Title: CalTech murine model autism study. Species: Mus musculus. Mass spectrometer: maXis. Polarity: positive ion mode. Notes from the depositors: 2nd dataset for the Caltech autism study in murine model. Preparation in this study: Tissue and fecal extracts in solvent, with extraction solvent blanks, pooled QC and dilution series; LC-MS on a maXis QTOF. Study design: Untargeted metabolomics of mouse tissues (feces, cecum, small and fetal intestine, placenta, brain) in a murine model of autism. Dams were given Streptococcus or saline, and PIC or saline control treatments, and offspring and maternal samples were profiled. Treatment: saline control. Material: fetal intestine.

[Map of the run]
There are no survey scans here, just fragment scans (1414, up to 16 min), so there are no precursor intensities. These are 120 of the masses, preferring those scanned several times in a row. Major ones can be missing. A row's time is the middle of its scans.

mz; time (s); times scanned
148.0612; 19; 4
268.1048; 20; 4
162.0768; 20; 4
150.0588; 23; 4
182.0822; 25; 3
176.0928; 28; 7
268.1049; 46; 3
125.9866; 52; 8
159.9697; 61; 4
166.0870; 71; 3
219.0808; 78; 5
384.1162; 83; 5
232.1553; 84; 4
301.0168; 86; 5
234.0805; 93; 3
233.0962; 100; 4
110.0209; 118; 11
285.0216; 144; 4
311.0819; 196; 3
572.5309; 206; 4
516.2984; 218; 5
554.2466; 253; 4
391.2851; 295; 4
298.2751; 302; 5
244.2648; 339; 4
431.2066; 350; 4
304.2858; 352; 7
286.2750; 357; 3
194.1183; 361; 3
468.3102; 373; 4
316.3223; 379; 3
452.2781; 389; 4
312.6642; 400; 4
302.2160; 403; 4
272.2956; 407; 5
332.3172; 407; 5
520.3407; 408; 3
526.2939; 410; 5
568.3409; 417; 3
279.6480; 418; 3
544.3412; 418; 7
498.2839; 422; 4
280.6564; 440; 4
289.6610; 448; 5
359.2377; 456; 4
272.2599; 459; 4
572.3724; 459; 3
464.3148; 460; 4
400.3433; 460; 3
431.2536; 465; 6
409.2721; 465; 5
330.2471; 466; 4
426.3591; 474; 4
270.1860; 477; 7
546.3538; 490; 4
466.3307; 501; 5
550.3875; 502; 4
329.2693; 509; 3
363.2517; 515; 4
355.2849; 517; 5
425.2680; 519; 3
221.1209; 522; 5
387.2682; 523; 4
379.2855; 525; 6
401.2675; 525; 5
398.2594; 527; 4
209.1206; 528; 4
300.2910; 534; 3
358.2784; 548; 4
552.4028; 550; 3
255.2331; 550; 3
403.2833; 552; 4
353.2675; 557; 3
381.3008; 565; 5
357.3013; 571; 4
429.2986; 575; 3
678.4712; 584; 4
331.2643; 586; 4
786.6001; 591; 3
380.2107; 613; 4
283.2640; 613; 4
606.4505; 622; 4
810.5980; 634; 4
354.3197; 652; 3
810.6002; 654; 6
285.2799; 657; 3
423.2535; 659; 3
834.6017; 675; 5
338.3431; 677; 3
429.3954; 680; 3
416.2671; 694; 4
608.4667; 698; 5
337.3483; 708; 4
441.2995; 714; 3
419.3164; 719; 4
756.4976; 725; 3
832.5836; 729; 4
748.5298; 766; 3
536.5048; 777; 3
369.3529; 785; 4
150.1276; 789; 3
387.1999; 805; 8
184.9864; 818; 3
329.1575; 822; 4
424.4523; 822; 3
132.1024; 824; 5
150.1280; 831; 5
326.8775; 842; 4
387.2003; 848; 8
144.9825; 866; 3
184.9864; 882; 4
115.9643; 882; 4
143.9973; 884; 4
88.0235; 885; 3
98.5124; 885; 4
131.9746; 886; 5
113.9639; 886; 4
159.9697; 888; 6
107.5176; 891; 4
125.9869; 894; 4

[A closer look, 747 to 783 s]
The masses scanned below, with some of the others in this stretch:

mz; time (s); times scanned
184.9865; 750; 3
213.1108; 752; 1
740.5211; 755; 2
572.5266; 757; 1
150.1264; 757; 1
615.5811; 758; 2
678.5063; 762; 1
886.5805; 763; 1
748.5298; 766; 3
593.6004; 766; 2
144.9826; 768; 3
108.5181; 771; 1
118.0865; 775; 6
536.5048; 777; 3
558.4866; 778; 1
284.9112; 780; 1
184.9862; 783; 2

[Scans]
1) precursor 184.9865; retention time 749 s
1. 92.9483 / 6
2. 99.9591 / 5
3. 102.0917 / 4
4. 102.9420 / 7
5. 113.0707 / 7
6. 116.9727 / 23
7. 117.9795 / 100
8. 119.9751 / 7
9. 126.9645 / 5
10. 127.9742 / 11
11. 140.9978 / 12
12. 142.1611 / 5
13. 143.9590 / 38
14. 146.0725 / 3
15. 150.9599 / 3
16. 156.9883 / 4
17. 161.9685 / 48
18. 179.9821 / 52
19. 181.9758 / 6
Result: Likely inorganic or metal-containing ion. Estimated probability 0.80.

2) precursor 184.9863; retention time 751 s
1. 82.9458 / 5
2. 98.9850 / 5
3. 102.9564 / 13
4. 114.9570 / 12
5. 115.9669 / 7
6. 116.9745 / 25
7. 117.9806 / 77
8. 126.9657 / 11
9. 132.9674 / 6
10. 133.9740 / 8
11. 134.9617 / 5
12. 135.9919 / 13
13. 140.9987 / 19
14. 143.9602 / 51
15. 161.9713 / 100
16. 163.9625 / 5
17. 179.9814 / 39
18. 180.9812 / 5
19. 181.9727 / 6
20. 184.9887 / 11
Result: Likely inorganic or metal-containing ion. Estimated probability 0.80.

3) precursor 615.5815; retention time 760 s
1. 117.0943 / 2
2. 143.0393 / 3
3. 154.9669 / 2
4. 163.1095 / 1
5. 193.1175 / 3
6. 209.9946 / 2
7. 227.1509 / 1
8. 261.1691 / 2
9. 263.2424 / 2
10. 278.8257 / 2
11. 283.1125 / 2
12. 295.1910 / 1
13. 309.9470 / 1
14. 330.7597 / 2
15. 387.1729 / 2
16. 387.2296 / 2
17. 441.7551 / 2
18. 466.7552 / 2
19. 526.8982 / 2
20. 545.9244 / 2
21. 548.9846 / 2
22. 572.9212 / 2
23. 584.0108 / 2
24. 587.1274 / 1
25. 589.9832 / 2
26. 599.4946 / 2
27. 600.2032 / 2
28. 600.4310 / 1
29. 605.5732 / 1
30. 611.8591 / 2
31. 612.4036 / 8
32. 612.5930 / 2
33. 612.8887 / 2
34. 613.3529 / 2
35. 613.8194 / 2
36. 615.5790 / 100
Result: Best ion formula, uncertain: C38H76N2NaO2+. Another ion of the same compound would help confirm this.

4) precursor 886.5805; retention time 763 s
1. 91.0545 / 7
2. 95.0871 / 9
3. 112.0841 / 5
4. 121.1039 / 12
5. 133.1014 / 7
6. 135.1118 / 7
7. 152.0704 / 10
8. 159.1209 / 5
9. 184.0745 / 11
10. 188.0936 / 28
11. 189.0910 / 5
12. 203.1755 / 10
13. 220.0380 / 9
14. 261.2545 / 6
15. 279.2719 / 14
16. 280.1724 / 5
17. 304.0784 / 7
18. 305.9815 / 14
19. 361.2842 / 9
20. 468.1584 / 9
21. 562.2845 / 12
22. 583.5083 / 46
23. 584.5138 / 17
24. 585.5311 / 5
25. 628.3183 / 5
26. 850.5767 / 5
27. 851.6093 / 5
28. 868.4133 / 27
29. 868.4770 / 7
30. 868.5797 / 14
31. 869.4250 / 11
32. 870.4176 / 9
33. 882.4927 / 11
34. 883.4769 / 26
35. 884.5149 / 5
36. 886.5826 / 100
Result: By mass alone: 133.1014 C10H13+, 91.0545 C7H7+. Commonly read as 91.0545 (benzyl or tropylium), though other structures fit.

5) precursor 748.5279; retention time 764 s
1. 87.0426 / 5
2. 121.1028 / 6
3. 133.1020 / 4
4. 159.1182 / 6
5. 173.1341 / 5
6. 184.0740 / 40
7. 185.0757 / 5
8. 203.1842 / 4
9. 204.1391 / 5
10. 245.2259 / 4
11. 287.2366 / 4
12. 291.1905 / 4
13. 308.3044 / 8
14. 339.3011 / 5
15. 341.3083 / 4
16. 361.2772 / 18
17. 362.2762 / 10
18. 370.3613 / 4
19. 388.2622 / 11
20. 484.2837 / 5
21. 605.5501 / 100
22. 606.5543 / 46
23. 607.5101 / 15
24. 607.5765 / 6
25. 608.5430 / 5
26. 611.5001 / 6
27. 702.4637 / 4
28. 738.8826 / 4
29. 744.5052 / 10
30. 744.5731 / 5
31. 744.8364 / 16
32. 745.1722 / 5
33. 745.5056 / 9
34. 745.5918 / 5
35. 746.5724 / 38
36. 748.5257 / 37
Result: Best ion formula, uncertain: C43H75NO7P+. Estimated probability 0.80. Class: Glycerophospholipids.
Annotated peaks:
- m/z 748.5257 C43H75NO7P+ (precursor)
- m/z 608.5430 C41H70NO2+ (C2H5O5P lost)
- m/z 607.5101 C41H67O3+ (C2H8NO4P lost)
- m/z 605.5501 C39H73O4+ (C4H2NO3P lost)
- m/z 484.2837 C25H43NO6P+
- m/z 388.2622 C20H39NO4P+
- m/z 361.2772 C26H35N+•
- m/z 287.2366 C20H31O+
- m/z 245.2259 C18H29+
- m/z 204.1391 C13H18NO+
- m/z 184.0740 C5H15NO4P+
- m/z 159.1182 C12H15+
- m/z 133.1020 C10H13+

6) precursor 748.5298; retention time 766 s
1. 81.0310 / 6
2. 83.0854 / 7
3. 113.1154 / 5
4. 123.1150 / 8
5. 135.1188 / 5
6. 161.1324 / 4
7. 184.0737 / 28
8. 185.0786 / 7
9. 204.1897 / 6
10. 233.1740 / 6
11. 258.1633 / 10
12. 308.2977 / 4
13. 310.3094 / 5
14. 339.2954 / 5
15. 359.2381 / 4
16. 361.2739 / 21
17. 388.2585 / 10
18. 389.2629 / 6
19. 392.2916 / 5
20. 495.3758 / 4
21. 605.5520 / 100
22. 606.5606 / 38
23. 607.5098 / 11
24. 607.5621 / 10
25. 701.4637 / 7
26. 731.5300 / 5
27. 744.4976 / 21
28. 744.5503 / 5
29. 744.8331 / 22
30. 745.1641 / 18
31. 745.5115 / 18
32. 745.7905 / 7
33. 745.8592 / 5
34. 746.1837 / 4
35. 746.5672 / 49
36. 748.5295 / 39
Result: Best ion formula, uncertain: C43H75NO7P+. Estimated probability 0.76. Class: Glycerophospholipids.
Annotated peaks:
- m/z 748.5295 C43H75NO7P+ (precursor)
- m/z 607.5098 C41H67O3+ (C2H8NO4P lost)
- m/z 606.5606 C42H72NO+ (CH3O6P lost)
- m/z 605.5520 C39H73O4+ (C4H2NO3P lost)
- m/z 392.2916 C20H43NO4P+
- m/z 361.2739 C23H37O3+
- m/z 359.2381 C26H31O+
- m/z 184.0737 C5H15NO4P+
- m/z 161.1324 C12H17+
- m/z 83.0854 C6H11+

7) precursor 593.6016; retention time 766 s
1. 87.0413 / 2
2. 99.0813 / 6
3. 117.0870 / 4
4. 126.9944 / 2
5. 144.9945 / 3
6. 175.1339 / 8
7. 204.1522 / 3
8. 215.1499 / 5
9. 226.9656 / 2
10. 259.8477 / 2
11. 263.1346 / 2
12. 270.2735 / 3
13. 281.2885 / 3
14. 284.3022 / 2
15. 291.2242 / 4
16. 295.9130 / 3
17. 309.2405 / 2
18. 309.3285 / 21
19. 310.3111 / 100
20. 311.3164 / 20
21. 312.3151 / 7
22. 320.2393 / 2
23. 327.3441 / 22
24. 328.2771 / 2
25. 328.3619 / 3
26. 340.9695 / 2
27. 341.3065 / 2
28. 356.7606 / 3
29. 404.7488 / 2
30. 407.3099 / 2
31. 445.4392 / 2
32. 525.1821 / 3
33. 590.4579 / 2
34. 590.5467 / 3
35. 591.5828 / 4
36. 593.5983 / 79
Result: Tentatively CCCCCCCCCCCCCCCCCC(=O)NCCNC(=O)CCCCCCCCCCCCCCCCC or a related isomer (C38H76N2O2, [M+H]+). A better scan would help confirm this. Estimated probability 0.65.
Annotated peaks:
- m/z 593.5983 C38H77N2O2+ (precursor)
- m/z 310.3111 C20H40NO+
- m/z 309.3285 C20H41N2+
- m/z 99.0813 C6H11O+

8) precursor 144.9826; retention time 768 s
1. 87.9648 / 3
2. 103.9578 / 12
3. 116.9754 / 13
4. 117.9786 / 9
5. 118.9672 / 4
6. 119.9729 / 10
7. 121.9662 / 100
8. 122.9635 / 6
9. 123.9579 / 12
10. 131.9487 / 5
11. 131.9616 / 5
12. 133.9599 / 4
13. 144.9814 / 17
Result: Likely inorganic or metal-containing ion. Estimated probability 0.80.

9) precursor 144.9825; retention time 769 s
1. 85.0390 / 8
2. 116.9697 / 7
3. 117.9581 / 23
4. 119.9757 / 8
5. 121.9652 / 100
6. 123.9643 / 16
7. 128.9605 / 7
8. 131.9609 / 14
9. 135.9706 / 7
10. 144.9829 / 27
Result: Likely inorganic or metal-containing ion. Estimated probability 0.80.

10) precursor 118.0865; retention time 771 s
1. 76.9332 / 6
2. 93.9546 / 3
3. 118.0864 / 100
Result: Best ion formula, uncertain: C5H12NO2+.

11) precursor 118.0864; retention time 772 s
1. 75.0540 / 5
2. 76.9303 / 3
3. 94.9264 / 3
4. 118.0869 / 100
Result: Composition C5H12NO2+; not identified further.

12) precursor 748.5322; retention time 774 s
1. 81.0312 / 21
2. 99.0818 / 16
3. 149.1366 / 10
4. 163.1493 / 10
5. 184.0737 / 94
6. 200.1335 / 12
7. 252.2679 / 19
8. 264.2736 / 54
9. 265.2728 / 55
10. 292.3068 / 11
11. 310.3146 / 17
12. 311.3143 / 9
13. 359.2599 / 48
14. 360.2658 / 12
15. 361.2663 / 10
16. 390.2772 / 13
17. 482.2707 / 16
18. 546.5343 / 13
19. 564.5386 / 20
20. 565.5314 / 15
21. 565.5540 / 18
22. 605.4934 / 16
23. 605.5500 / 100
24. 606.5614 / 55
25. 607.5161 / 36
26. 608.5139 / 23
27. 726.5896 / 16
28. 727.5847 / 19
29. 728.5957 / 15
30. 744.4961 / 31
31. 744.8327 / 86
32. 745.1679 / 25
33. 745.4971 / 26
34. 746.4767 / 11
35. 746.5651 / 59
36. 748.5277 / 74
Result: Best ion formula, uncertain: C43H75NO7P+. A better scan would help confirm this.

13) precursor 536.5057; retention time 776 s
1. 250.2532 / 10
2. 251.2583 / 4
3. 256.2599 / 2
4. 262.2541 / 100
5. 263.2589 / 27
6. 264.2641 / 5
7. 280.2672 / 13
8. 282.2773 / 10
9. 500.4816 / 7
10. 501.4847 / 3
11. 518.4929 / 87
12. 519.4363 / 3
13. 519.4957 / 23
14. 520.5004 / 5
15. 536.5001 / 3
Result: Ion C34H66NO3+, likely [M+H]+ of C34H65NO3; structure open. A better scan would help confirm this. Estimated probability 0.80.
Annotated peaks:
- m/z 536.5001 C34H66NO3+ (precursor)
- m/z 518.4929 C34H64NO2+ (H2O lost)
- m/z 500.4816 C34H62NO+ (2 H2O lost)
- m/z 262.2541 C18H32N+
- m/z 250.2532 C17H32N+

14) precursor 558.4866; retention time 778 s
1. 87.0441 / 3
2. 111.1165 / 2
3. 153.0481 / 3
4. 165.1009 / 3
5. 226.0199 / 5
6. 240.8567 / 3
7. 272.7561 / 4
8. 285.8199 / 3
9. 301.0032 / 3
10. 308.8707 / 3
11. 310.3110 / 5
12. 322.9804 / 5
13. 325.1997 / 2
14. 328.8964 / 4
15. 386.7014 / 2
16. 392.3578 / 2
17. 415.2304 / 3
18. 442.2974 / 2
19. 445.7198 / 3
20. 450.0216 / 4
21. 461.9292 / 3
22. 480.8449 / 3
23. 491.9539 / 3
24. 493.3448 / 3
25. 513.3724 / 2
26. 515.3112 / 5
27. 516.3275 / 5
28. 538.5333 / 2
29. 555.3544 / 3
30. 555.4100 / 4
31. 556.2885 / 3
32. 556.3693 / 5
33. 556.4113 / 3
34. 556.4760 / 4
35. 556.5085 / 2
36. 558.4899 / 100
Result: Appears at about the same time as scan 13, and together they fit one molecule, C34H65NO3, as [M+H]+ there and [M+Na]+ here. The ion is then C34H65NNaO3+.

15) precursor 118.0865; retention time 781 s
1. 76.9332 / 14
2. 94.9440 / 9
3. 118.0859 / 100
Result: Best ion formula, uncertain: C5H12NO2+. A better scan would help confirm this.

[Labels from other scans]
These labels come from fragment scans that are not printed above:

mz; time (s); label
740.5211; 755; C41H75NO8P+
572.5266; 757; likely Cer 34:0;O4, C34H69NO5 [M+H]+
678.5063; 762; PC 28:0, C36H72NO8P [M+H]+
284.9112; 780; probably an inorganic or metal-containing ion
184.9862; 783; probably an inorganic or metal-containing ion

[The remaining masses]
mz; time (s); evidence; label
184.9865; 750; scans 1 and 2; probably an inorganic or metal-containing ion
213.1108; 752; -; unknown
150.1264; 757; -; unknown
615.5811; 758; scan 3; tentatively C38H76N2NaO2+
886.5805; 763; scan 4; unknown
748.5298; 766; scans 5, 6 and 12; tentatively C43H75NO7P+
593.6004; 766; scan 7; tentatively CCCCCCCCCCCCCCCCCC(=O)NCCNC(=O)CCCCCCCCCCCCCCCCC or an isomer, C38H76N2O2 [M+H]+, usually a lab contaminant
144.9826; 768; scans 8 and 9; probably an inorganic or metal-containing ion
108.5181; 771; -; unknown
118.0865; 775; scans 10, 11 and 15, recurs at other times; tentatively C5H12NO2+ (perhaps background, or a peak's tail)
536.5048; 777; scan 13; probably C34H65NO3 [M+H]+
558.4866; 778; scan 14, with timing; probably [M+Na]+ of the molecule that gives 536.5048 (C34H65NO3)

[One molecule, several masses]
- At 777 s, 2 masses probably come from one molecule, C34H65NO3: 536.5048 [M+H]+ and 558.4866 [M+Na]+.